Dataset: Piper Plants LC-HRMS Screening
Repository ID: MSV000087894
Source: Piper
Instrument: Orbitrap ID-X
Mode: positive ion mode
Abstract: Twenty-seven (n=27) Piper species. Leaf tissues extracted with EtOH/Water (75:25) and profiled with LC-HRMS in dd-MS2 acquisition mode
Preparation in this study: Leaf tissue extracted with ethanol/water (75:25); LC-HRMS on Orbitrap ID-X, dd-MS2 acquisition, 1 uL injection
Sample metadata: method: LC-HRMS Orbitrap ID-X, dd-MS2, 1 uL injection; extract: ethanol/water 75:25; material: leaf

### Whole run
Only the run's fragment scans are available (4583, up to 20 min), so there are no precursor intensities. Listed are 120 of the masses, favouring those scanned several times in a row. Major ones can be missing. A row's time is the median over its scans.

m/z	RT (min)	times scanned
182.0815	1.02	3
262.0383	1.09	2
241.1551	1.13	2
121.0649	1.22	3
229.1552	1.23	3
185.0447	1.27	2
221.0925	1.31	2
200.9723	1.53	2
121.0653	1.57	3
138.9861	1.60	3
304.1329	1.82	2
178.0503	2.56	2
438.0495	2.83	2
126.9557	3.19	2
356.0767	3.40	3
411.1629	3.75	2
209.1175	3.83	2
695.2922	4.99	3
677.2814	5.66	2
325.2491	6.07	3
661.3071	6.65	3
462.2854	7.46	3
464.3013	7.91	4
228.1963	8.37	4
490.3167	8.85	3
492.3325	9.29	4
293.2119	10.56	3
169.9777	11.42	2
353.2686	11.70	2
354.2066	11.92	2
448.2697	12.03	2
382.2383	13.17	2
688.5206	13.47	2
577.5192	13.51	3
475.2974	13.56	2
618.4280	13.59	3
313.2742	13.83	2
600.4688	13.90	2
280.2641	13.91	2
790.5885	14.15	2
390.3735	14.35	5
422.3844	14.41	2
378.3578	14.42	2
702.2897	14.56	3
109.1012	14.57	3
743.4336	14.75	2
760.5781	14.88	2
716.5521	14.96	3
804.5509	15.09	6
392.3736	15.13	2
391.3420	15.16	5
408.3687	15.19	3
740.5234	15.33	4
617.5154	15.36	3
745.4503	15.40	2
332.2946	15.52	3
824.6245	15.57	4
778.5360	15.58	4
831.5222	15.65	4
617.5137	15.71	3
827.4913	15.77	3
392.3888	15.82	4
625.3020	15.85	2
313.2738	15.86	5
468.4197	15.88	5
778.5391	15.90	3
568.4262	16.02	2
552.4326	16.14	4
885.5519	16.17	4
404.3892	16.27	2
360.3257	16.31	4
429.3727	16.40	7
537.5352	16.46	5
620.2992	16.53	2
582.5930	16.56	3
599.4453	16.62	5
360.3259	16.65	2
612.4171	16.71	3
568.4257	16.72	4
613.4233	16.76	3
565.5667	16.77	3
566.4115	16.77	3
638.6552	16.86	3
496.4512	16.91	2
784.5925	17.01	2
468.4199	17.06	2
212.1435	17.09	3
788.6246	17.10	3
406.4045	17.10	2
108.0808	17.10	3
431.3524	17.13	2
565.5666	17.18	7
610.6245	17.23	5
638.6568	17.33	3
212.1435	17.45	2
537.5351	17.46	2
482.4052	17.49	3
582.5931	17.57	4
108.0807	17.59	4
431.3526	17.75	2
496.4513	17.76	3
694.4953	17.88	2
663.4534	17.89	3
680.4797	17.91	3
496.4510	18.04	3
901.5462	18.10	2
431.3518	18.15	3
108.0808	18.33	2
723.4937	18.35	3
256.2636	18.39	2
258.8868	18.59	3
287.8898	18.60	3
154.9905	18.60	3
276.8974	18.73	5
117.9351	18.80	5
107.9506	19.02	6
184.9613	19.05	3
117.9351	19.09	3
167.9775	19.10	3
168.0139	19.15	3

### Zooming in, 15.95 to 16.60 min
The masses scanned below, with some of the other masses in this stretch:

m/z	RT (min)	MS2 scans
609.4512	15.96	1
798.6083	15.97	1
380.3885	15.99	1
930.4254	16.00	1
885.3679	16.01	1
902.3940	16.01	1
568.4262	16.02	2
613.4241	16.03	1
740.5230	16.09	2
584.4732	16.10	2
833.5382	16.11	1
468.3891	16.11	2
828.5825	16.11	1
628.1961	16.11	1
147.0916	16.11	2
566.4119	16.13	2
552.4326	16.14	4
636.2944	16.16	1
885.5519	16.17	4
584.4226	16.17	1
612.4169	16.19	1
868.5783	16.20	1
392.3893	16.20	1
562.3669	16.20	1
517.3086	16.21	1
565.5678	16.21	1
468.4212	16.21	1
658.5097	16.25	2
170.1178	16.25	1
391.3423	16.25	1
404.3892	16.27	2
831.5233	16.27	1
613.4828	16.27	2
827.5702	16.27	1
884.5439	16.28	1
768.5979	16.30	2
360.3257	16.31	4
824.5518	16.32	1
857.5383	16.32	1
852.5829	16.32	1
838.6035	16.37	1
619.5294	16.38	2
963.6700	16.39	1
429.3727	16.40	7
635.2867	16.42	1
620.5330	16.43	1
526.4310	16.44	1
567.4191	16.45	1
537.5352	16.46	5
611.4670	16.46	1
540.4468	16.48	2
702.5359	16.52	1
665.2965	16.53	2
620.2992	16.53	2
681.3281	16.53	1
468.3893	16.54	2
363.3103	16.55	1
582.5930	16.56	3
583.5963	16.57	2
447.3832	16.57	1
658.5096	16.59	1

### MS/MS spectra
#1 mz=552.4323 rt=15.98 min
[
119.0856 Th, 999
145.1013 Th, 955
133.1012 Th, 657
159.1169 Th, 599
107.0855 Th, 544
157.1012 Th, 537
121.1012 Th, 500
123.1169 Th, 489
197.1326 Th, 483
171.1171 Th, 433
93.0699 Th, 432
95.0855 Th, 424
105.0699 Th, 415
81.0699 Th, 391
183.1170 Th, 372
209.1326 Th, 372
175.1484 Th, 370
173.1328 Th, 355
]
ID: Fragments with one fitting formula: 173.1328 C13H17+, 171.1171 C13H15+, 159.1169 C12H15+, 157.1012 C12H13+, 145.1013 C11H13+, 133.1012 C10H13+, 123.1169 C9H15+, 121.1012 C9H13+, 119.0856 C9H11+, 107.0855 C8H11+, 105.0699 C8H9+, 95.0855 C7H11+, 93.0699 C7H9+, 81.0699 C6H9+. Tentative formulas, best first: C38H54N3+, score 0.09.

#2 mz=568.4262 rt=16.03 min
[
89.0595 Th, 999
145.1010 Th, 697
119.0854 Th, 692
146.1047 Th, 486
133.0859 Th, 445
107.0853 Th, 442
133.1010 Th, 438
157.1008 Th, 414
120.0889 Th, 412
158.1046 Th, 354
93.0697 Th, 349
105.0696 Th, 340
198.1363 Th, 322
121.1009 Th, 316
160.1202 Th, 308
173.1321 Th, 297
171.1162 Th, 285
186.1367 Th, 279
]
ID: Fragments with one fitting formula: 173.1321 C13H17+, 171.1162 C13H15+, 157.1008 C12H13+, 145.1010 C11H13+, 133.1010 C10H13+, 133.0859 C6H13O3+, 121.1009 C9H13+, 119.0854 C9H11+, 107.0853 C8H11+, 105.0696 C8H9+, 93.0697 C7H9+, 89.0595 C4H9O2+.

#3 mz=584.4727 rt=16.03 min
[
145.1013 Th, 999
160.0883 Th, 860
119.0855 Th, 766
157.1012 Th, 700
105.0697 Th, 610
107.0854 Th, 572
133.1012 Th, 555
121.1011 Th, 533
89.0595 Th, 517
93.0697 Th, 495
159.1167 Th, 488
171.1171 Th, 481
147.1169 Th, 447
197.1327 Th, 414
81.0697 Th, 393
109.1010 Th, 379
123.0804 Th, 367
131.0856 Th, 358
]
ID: Tentatively CCCCCCCCCCCCCCOCCOCCOCCOCCOCCOCCOCCOCCO or a related isomer (C30H62O9, [M+NH4]+). Likely class: Organooxygen compounds. This scan alone may not settle the call.
Peak assignments:
81.0697 C6H9+
89.0595 C4H9O2+
93.0697 C7H9+
105.0697 C8H9+
107.0854 C8H11+
109.1010 C8H13+
119.0855 C9H11+
121.1011 C9H13+
123.0804 C8H11O+
131.0856 C10H11+
133.1012 C10H13+
145.1013 C11H13+
147.1169 C11H15+
157.1012 C12H13+
159.1167 C12H15+
160.0883 C11H12O+•
171.1171 C13H15+
197.1327 C15H17+

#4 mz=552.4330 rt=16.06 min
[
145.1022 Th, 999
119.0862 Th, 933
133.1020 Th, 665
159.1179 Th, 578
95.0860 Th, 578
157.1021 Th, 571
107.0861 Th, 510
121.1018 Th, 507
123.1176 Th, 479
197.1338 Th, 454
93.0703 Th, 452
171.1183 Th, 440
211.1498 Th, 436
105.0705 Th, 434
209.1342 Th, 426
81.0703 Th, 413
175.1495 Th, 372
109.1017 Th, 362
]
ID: Fragments with one fitting formula: 109.1017 C8H13+, 95.0860 C7H11+, 93.0703 C7H9+, 81.0703 C6H9+.

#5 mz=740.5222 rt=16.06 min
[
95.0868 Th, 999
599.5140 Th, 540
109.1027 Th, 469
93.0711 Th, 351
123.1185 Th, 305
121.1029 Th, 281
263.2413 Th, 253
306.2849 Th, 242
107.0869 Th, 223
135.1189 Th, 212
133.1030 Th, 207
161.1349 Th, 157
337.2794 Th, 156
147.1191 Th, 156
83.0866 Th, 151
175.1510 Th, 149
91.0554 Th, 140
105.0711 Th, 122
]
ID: The ion is C41H75NO8P+.

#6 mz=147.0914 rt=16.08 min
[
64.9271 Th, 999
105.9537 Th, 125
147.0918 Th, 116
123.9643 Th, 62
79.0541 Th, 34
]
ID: Tentative composition C9H11N2+. This spectrum alone may not be enough to confirm it. Much of the strong signal is not assigned to this ion.

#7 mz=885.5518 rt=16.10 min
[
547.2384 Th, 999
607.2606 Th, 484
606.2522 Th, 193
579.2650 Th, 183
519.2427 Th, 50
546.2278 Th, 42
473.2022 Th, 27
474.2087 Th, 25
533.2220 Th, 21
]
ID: Tentative composition C55H73N4O6+. This scan alone may not settle the call.

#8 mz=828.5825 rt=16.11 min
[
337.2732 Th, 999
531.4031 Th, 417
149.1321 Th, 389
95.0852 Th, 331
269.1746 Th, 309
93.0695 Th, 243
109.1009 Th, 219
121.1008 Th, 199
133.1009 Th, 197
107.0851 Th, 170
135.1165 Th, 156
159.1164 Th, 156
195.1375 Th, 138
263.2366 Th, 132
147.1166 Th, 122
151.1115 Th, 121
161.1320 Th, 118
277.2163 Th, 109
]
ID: Fragments with one fitting formula: 161.1320 C12H17+, 159.1164 C12H15+, 151.1115 C10H15O+, 149.1321 C11H17+, 147.1166 C11H15+, 135.1165 C10H15+, 133.1009 C10H13+, 121.1008 C9H13+, 109.1009 C8H13+, 107.0851 C8H11+, 95.0852 C7H11+, 93.0695 C7H9+.

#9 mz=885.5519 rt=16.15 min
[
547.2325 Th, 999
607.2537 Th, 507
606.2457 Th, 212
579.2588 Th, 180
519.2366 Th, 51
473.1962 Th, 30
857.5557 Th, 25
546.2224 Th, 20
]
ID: Tentatively Pheophytin-b, C=Cc1c(C)c2cc3nc(c4c5[nH]c(cc6nc(cc1[nH]2)C(C=O)=C6CC)c(C)c5C(=O)C4C(=O)OC)C(CCC(=O)OCC=C(C)CCCC(C)CCCC(C)CCCC(C)C)C3C or a related isomer (C55H72N4O6, [M+H]+). Likely class: Tetrapyrroles and derivatives.
Peak assignments:
547.2325 C33H31N4O4+
579.2588 C34H35N4O5+
606.2457 C35H34N4O6+•
607.2537 C35H35N4O6+

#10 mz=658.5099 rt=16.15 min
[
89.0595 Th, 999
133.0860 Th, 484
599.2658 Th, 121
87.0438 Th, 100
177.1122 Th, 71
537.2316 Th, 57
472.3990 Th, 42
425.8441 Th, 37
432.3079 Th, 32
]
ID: Likely formula C33H68O11 ([M+NH4]+, ion C33H72NO11+). Likely class: Organooxygen compounds.
Peak assignments:
87.0438 C4H7O2+
89.0595 C4H9O2+
133.0860 C6H13O3+
177.1122 C8H17O4+
Ranked candidates for C33H68O11 [M+NH4]+:
C13-Alcohol-10-ethoxylate, CCCCCCCCCCCCCOCCOCCOCCOCCOCCOCCOCCOCCOCCOCCO 23%
CCCCCCCCCCCC(C)OCCOCCOCCOCCOCCOCCOCCOCCOCCOCCO 20%
CC(C)CCCCCCCCCCOCCOCCOCCOCCOCCOCCOCCOCCOCCOCCO 5%
something else 52%

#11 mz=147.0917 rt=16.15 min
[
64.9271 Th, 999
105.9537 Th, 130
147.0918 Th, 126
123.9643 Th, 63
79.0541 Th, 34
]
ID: Tentative composition C9H11N2+. This spectrum alone may not be enough to confirm it. Much of the strong signal is not assigned to this ion.

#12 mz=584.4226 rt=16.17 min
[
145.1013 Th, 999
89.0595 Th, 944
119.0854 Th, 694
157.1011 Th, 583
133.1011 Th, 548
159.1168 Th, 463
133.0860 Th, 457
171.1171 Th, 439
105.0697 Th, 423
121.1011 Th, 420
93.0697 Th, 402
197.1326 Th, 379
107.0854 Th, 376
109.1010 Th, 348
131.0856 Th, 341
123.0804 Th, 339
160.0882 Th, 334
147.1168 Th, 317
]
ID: Fragments with one fitting formula: 171.1171 C13H15+, 159.1168 C12H15+, 157.1011 C12H13+, 147.1168 C11H15+, 145.1013 C11H13+, 133.1011 C10H13+, 133.0860 C6H13O3+, 131.0856 C10H11+, 123.0804 C8H11O+, 121.1011 C9H13+, 119.0854 C9H11+, 109.1010 C8H13+, 107.0854 C8H11+, 105.0697 C8H9+, 93.0697 C7H9+, 89.0595 C4H9O2+.

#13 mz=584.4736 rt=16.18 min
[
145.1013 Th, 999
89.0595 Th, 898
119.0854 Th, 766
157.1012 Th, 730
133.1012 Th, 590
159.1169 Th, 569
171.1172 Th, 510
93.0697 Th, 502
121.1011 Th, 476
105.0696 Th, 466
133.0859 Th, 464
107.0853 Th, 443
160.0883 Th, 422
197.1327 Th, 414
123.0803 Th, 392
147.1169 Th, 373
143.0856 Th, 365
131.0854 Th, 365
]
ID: Tentatively CCCCCCCCCCCCCCOCCOCCOCCOCCOCCOCCOCCOCCO or a related isomer (C30H62O9, [M+NH4]+). Likely class: Organooxygen compounds. This scan alone may not settle the call.
Peak assignments:
89.0595 C4H9O2+
93.0697 C7H9+
105.0696 C8H9+
107.0853 C8H11+
119.0854 C9H11+
121.1011 C9H13+
123.0803 C8H11O+
131.0854 C10H11+
133.0859 C6H13O3+
133.1012 C10H13+
143.0856 C11H11+
145.1013 C11H13+
147.1169 C11H15+
157.1012 C12H13+
159.1169 C12H15+
160.0883 C11H12O+•
171.1172 C13H15+
197.1327 C15H17+

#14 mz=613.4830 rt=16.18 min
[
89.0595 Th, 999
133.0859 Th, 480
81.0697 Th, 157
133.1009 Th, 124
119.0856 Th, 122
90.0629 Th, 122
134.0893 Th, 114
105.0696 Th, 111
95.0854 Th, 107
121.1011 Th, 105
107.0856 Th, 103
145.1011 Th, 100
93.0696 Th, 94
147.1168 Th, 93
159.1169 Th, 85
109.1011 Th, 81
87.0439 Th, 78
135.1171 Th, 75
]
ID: Likely formula C39H64O5 ([M+H]+, ion C39H65O5+).
Peak assignments:
81.0697 C6H9+
87.0439 C4H7O2+
93.0696 C7H9+
95.0854 C7H11+
105.0696 C8H9+
107.0856 C8H11+
109.1011 C8H13+
119.0856 C9H11+
121.1011 C9H13+
133.1009 C10H13+
135.1171 C10H15+
145.1011 C11H13+
147.1168 C11H15+
159.1169 C12H15+

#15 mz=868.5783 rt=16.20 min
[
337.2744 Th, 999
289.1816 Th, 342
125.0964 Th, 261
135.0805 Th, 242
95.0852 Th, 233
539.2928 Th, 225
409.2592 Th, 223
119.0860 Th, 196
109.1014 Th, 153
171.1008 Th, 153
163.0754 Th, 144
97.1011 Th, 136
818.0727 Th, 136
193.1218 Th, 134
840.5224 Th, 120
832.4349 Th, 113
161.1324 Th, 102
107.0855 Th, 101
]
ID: Fragments with one fitting formula: 161.1324 C12H17+, 135.0805 C9H11O+, 125.0964 C8H13O+, 119.0860 C9H11+, 109.1014 C8H13+, 107.0855 C8H11+, 97.1011 C7H13+, 95.0852 C7H11+.

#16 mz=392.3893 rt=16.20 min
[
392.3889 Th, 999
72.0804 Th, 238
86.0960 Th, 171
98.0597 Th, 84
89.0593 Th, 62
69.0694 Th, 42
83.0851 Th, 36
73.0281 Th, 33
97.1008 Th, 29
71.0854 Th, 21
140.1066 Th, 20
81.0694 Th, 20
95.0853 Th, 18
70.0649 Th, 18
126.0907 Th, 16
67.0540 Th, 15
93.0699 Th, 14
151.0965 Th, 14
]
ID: Likely formula C26H49NO ([M+H]+, ion C26H50NO+). Likely class: Pyrrolidines.
Peak assignments:
67.0540 C5H7+
69.0694 C5H9+
70.0649 C4H8N+
71.0854 C5H11+
72.0804 C4H10N+
81.0694 C6H9+
83.0851 C6H11+
86.0960 C5H12N+
93.0699 C7H9+
95.0853 C7H11+
97.1008 C7H13+
98.0597 C5H8NO+
126.0907 C7H12NO+
140.1066 C8H14NO+
392.3889 C26H50NO+ precursor

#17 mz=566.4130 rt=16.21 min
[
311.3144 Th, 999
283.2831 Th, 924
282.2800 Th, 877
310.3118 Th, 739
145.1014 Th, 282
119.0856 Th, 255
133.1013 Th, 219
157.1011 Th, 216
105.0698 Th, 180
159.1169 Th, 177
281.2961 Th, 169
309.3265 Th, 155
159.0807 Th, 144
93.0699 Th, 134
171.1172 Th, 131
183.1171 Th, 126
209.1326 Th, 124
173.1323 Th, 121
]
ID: Fragments with one fitting formula: 173.1323 C13H17+, 171.1172 C13H15+, 159.1169 C12H15+, 157.1011 C12H13+, 145.1014 C11H13+, 133.1013 C10H13+, 119.0856 C9H11+, 105.0698 C8H9+, 93.0699 C7H9+.

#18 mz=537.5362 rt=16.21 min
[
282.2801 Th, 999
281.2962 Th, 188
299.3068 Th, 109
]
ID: [M+H]+ of C34H68N2O2; probably N-[2-(hexadecanoylamino)ethyl]hexadecanamide, CCCCCCCCCCCCCCCC(=O)NCCNC(=O)CCCCCCCCCCCCCCC or a near isomer. Likely class: Fatty Acyls.
Peak assignments:
282.2801 C18H36NO+

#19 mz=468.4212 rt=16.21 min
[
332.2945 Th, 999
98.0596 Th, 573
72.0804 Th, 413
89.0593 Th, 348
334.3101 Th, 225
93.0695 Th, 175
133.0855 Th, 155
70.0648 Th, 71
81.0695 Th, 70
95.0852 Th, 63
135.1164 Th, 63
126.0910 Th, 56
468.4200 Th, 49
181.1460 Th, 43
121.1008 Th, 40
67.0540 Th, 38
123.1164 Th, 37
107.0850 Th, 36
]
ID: Fragments with one fitting formula: 135.1164 C10H15+, 133.0855 C6H13O3+, 126.0910 C7H12NO+, 98.0596 C5H8NO+, 95.0852 C7H11+, 93.0695 C7H9+, 89.0593 C4H9O2+, 81.0695 C6H9+, 72.0804 C4H10N+, 70.0648 C4H8N+.

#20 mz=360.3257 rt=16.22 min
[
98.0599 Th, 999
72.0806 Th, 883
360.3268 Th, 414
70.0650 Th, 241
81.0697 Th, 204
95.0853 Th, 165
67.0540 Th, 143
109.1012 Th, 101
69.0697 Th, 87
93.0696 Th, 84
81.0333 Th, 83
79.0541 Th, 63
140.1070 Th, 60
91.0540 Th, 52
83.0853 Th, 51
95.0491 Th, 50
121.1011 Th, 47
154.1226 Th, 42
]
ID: Tentatively the lipid FA 20:3 amide of pyrrolidine (C24H41NO, [M+H]+).
Peak assignments:
67.0540 C5H7+
69.0697 C5H9+
70.0650 C4H8N+
72.0806 C4H10N+
79.0541 C6H7+
81.0333 C5H5O+
81.0697 C6H9+
83.0853 C6H11+
91.0540 C7H7+
93.0696 C7H9+
95.0491 C6H7O+
95.0853 C7H11+
98.0599 C5H8NO+
109.1012 C8H13+
121.1011 C9H13+
140.1070 C8H14NO+
154.1226 C9H16NO+
360.3268 C24H42NO+ precursor

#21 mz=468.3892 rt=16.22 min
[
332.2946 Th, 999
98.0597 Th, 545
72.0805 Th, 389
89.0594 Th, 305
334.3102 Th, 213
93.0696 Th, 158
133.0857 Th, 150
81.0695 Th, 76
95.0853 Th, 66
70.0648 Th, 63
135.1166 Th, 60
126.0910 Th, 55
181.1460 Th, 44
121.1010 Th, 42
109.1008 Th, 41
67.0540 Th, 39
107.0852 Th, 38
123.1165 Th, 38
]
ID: Tentative composition C24H54NO7+. This scan alone may not settle the call.
Peak assignments:
81.0695 C6H9+
93.0696 C7H9+
95.0853 C7H11+
109.1008 C8H13+
121.1010 C9H13+
135.1166 C10H15+
334.3102 C22H40NO+

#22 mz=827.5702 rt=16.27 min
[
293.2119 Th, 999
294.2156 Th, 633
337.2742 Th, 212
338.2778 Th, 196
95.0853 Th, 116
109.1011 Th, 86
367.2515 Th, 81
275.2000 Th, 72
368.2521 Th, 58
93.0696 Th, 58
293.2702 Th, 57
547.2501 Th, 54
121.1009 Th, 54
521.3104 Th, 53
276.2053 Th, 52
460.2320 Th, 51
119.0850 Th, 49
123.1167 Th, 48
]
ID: Fragments with one fitting formula: 121.1009 C9H13+, 109.1011 C8H13+, 95.0853 C7H11+, 93.0696 C7H9+.

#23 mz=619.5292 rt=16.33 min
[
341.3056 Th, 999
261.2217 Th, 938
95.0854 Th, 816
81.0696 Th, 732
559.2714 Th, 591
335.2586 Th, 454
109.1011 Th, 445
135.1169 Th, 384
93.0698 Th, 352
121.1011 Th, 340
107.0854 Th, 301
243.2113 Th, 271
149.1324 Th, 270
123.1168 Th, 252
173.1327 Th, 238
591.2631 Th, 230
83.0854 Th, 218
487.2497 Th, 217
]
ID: Likely formula C39H70O5 ([M+H]+, ion C39H71O5+). Likely class: Glycerolipids.
Peak assignments:
81.0696 C6H9+
83.0854 C6H11+
93.0698 C7H9+
95.0854 C7H11+
107.0854 C8H11+
109.1011 C8H13+
121.1011 C9H13+
123.1168 C9H15+
135.1169 C10H15+
149.1324 C11H17+
173.1327 C13H17+
243.2113 C18H27+
261.2217 C18H29O+
335.2586 C21H35O3+
341.3056 C21H41O3+

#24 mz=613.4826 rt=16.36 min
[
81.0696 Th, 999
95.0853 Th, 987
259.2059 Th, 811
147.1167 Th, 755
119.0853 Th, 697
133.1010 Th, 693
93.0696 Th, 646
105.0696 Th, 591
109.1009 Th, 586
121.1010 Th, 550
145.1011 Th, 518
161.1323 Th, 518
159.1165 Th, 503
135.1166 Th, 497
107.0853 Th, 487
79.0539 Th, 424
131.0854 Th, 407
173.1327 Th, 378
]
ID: The ion is C39H65O5+. Likely class: Glycerolipids.
Peak assignments:
79.0539 C6H7+
81.0696 C6H9+
93.0696 C7H9+
95.0853 C7H11+
105.0696 C8H9+
107.0853 C8H11+
109.1009 C8H13+
119.0853 C9H11+
121.1010 C9H13+
131.0854 C10H11+
133.1010 C10H13+
135.1166 C10H15+
145.1011 C11H13+
147.1167 C11H15+
159.1165 C12H15+
161.1323 C12H17+
173.1327 C13H17+
259.2059 C18H27O+

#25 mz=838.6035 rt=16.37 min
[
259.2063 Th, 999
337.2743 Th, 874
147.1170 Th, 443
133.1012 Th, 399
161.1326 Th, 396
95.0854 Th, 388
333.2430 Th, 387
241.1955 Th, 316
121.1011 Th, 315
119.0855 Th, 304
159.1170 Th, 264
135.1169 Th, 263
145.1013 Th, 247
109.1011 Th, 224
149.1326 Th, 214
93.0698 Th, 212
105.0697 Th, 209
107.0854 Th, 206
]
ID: Fragments with one fitting formula: 161.1326 C12H17+, 159.1170 C12H15+, 149.1326 C11H17+, 147.1170 C11H15+, 145.1013 C11H13+, 135.1169 C10H15+, 133.1012 C10H13+, 121.1011 C9H13+, 119.0855 C9H11+, 109.1011 C8H13+, 107.0854 C8H11+, 105.0697 C8H9+, 95.0854 C7H11+, 93.0698 C7H9+.

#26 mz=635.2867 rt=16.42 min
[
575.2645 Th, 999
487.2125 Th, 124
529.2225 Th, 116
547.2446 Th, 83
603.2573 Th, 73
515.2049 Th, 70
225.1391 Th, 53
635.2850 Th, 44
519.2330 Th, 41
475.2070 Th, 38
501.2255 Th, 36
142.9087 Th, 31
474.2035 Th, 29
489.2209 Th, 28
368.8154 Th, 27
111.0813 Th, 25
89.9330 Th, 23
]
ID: Likely formula C37H38N4O6 ([M+H]+, ion C37H39N4O6+). Likely class: Tetrapyrroles and derivatives.
Peak assignments:
225.1391 C15H17N2+
529.2225 C33H29N4O3+ (loss of C4H10O3)
575.2645 C35H35N4O4+ (loss of C2H4O2)
603.2573 C36H35N4O5+ (loss of CH4O)
635.2850 C37H39N4O6+ precursor

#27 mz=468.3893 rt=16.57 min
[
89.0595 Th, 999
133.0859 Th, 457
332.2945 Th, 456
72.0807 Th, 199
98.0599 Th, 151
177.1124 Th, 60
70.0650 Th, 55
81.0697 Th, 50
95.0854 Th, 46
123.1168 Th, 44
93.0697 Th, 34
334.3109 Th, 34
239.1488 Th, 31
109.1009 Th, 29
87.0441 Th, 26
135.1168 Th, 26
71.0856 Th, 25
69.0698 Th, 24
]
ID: Likely formula C24H50O7 ([M+NH4]+, ion C24H54NO7+). This scan alone may not settle the call.
Peak assignments:
81.0697 C6H9+
95.0854 C7H11+
123.1168 C9H15+
Ranked candidates for C24H50O7 [M+NH4]+:
Hexaethylene glycol monododecyl ether, CCCCCCCCCCCCOCCOCCOCCOCCOCCOCCO 37%
something else 63%

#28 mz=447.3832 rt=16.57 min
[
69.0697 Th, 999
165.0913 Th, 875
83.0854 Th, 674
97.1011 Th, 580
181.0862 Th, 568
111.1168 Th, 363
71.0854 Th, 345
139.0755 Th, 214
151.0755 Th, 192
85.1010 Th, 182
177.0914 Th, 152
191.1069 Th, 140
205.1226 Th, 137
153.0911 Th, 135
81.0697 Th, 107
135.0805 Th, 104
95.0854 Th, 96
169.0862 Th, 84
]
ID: Likely formula C29H50O3 ([M+H]+, ion C29H51O3+). Likely class: Prenol lipids.
Peak assignments:
69.0697 C5H9+
71.0854 C5H11+
81.0697 C6H9+
83.0854 C6H11+
85.1010 C6H13+
95.0854 C7H11+
97.1011 C7H13+
111.1168 C8H15+
135.0805 C9H11O+
139.0755 C8H11O2+
151.0755 C9H11O2+
153.0911 C9H13O2+
165.0913 C10H13O2+
169.0862 C9H13O3+
177.0914 C11H13O2+
181.0862 C10H13O3+
191.1069 C12H15O2+
205.1226 C13H17O2+
Ranked candidates for C29H50O3 [M+H]+:
Tocopherylquinone, CC1=C(C)C(=O)C(CCC(C)(O)CCCC(C)CCCC(C)CCCC(C)C)=C(C)C1=O 28%
Cc1c(O)c(C)c2c(c1CO)OC(C)(CCCC(C)CCCC(C)CCCC(C)C)CC2 13%
CC1=C(C)C2(O)OC(C)(CCCC(C)CCCC(C)CCCC(C)C)CCC2=C(C)C1=O 8%
Cc1c(C)c2c(c(C)c1OO)CCC(C)(CCCC(C)CCCC(C)CCCC(C)C)O2 7%
CC1=C(C)C2=C(CCC(C)(CCCC(C)CCCC(C)CCCC(C)C)O2)C(C)(O)C1=O 7%
something else 37%

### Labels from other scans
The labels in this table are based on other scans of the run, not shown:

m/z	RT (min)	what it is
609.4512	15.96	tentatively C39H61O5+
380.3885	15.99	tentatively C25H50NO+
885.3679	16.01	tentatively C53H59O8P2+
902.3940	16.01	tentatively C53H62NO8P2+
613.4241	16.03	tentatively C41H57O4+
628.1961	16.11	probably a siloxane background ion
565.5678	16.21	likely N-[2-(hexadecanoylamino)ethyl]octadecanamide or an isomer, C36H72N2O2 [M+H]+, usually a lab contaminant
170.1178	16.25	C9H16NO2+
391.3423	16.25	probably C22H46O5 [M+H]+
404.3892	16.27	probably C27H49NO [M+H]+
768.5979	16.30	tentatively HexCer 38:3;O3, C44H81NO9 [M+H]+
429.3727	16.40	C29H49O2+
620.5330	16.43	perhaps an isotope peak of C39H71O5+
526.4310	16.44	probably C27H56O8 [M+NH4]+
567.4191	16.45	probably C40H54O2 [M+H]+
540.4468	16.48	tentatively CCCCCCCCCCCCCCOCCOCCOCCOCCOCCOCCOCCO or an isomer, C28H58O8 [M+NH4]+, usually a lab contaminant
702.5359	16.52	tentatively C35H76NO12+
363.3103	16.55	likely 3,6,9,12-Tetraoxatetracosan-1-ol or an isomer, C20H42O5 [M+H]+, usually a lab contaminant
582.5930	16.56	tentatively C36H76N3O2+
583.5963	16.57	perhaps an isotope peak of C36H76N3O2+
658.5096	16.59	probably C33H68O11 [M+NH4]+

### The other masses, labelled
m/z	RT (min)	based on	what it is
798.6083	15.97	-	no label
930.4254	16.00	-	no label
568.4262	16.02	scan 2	no label
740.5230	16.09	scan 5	probably C41H75NO8P+
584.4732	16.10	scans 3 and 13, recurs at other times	tentatively CCCCCCCCCCCCCCOCCOCCOCCOCCOCCOCCOCCOCCO or an isomer, C30H62O9 [M+NH4]+, usually a lab contaminant (perhaps background, or a peak's tail)
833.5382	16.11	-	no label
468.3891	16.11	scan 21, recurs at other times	tentatively C24H54NO7+ (perhaps background, or a peak's tail)
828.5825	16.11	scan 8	no label
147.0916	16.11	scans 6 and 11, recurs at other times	tentatively C9H11N2+ (the spectrum may be mixed) (perhaps background, or a peak's tail)
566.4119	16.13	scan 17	no label
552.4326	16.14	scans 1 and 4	no label
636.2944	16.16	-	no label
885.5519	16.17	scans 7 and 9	tentatively Pheophytin-b or an isomer, C55H72N4O6 [M+H]+
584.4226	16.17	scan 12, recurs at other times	no label (perhaps background, or a peak's tail)
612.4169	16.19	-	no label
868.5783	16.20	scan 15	no label
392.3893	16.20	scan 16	probably C26H49NO [M+H]+
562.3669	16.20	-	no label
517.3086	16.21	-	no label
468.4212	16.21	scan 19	no label
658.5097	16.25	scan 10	probably C33H68O11 [M+NH4]+
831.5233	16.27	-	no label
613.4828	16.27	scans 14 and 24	probably C39H64O5 [M+H]+
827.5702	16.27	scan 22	no label
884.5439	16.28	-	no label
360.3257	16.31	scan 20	tentatively FA 20:3 amide of pyrrolidine, C24H41NO [M+H]+
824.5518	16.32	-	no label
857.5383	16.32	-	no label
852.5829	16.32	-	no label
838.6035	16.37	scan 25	no label
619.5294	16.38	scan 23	probably C39H70O5 [M+H]+
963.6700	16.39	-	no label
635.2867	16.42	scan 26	probably C37H38N4O6 [M+H]+
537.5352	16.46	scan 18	likely N-[2-(hexadecanoylamino)ethyl]hexadecanamide or an isomer, C34H68N2O2 [M+H]+, usually a lab contaminant
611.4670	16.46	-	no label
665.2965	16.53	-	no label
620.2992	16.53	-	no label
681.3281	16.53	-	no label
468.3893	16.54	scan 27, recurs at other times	probably C24H50O7 [M+NH4]+ (perhaps background, or a peak's tail)
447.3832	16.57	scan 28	probably C29H50O3 [M+H]+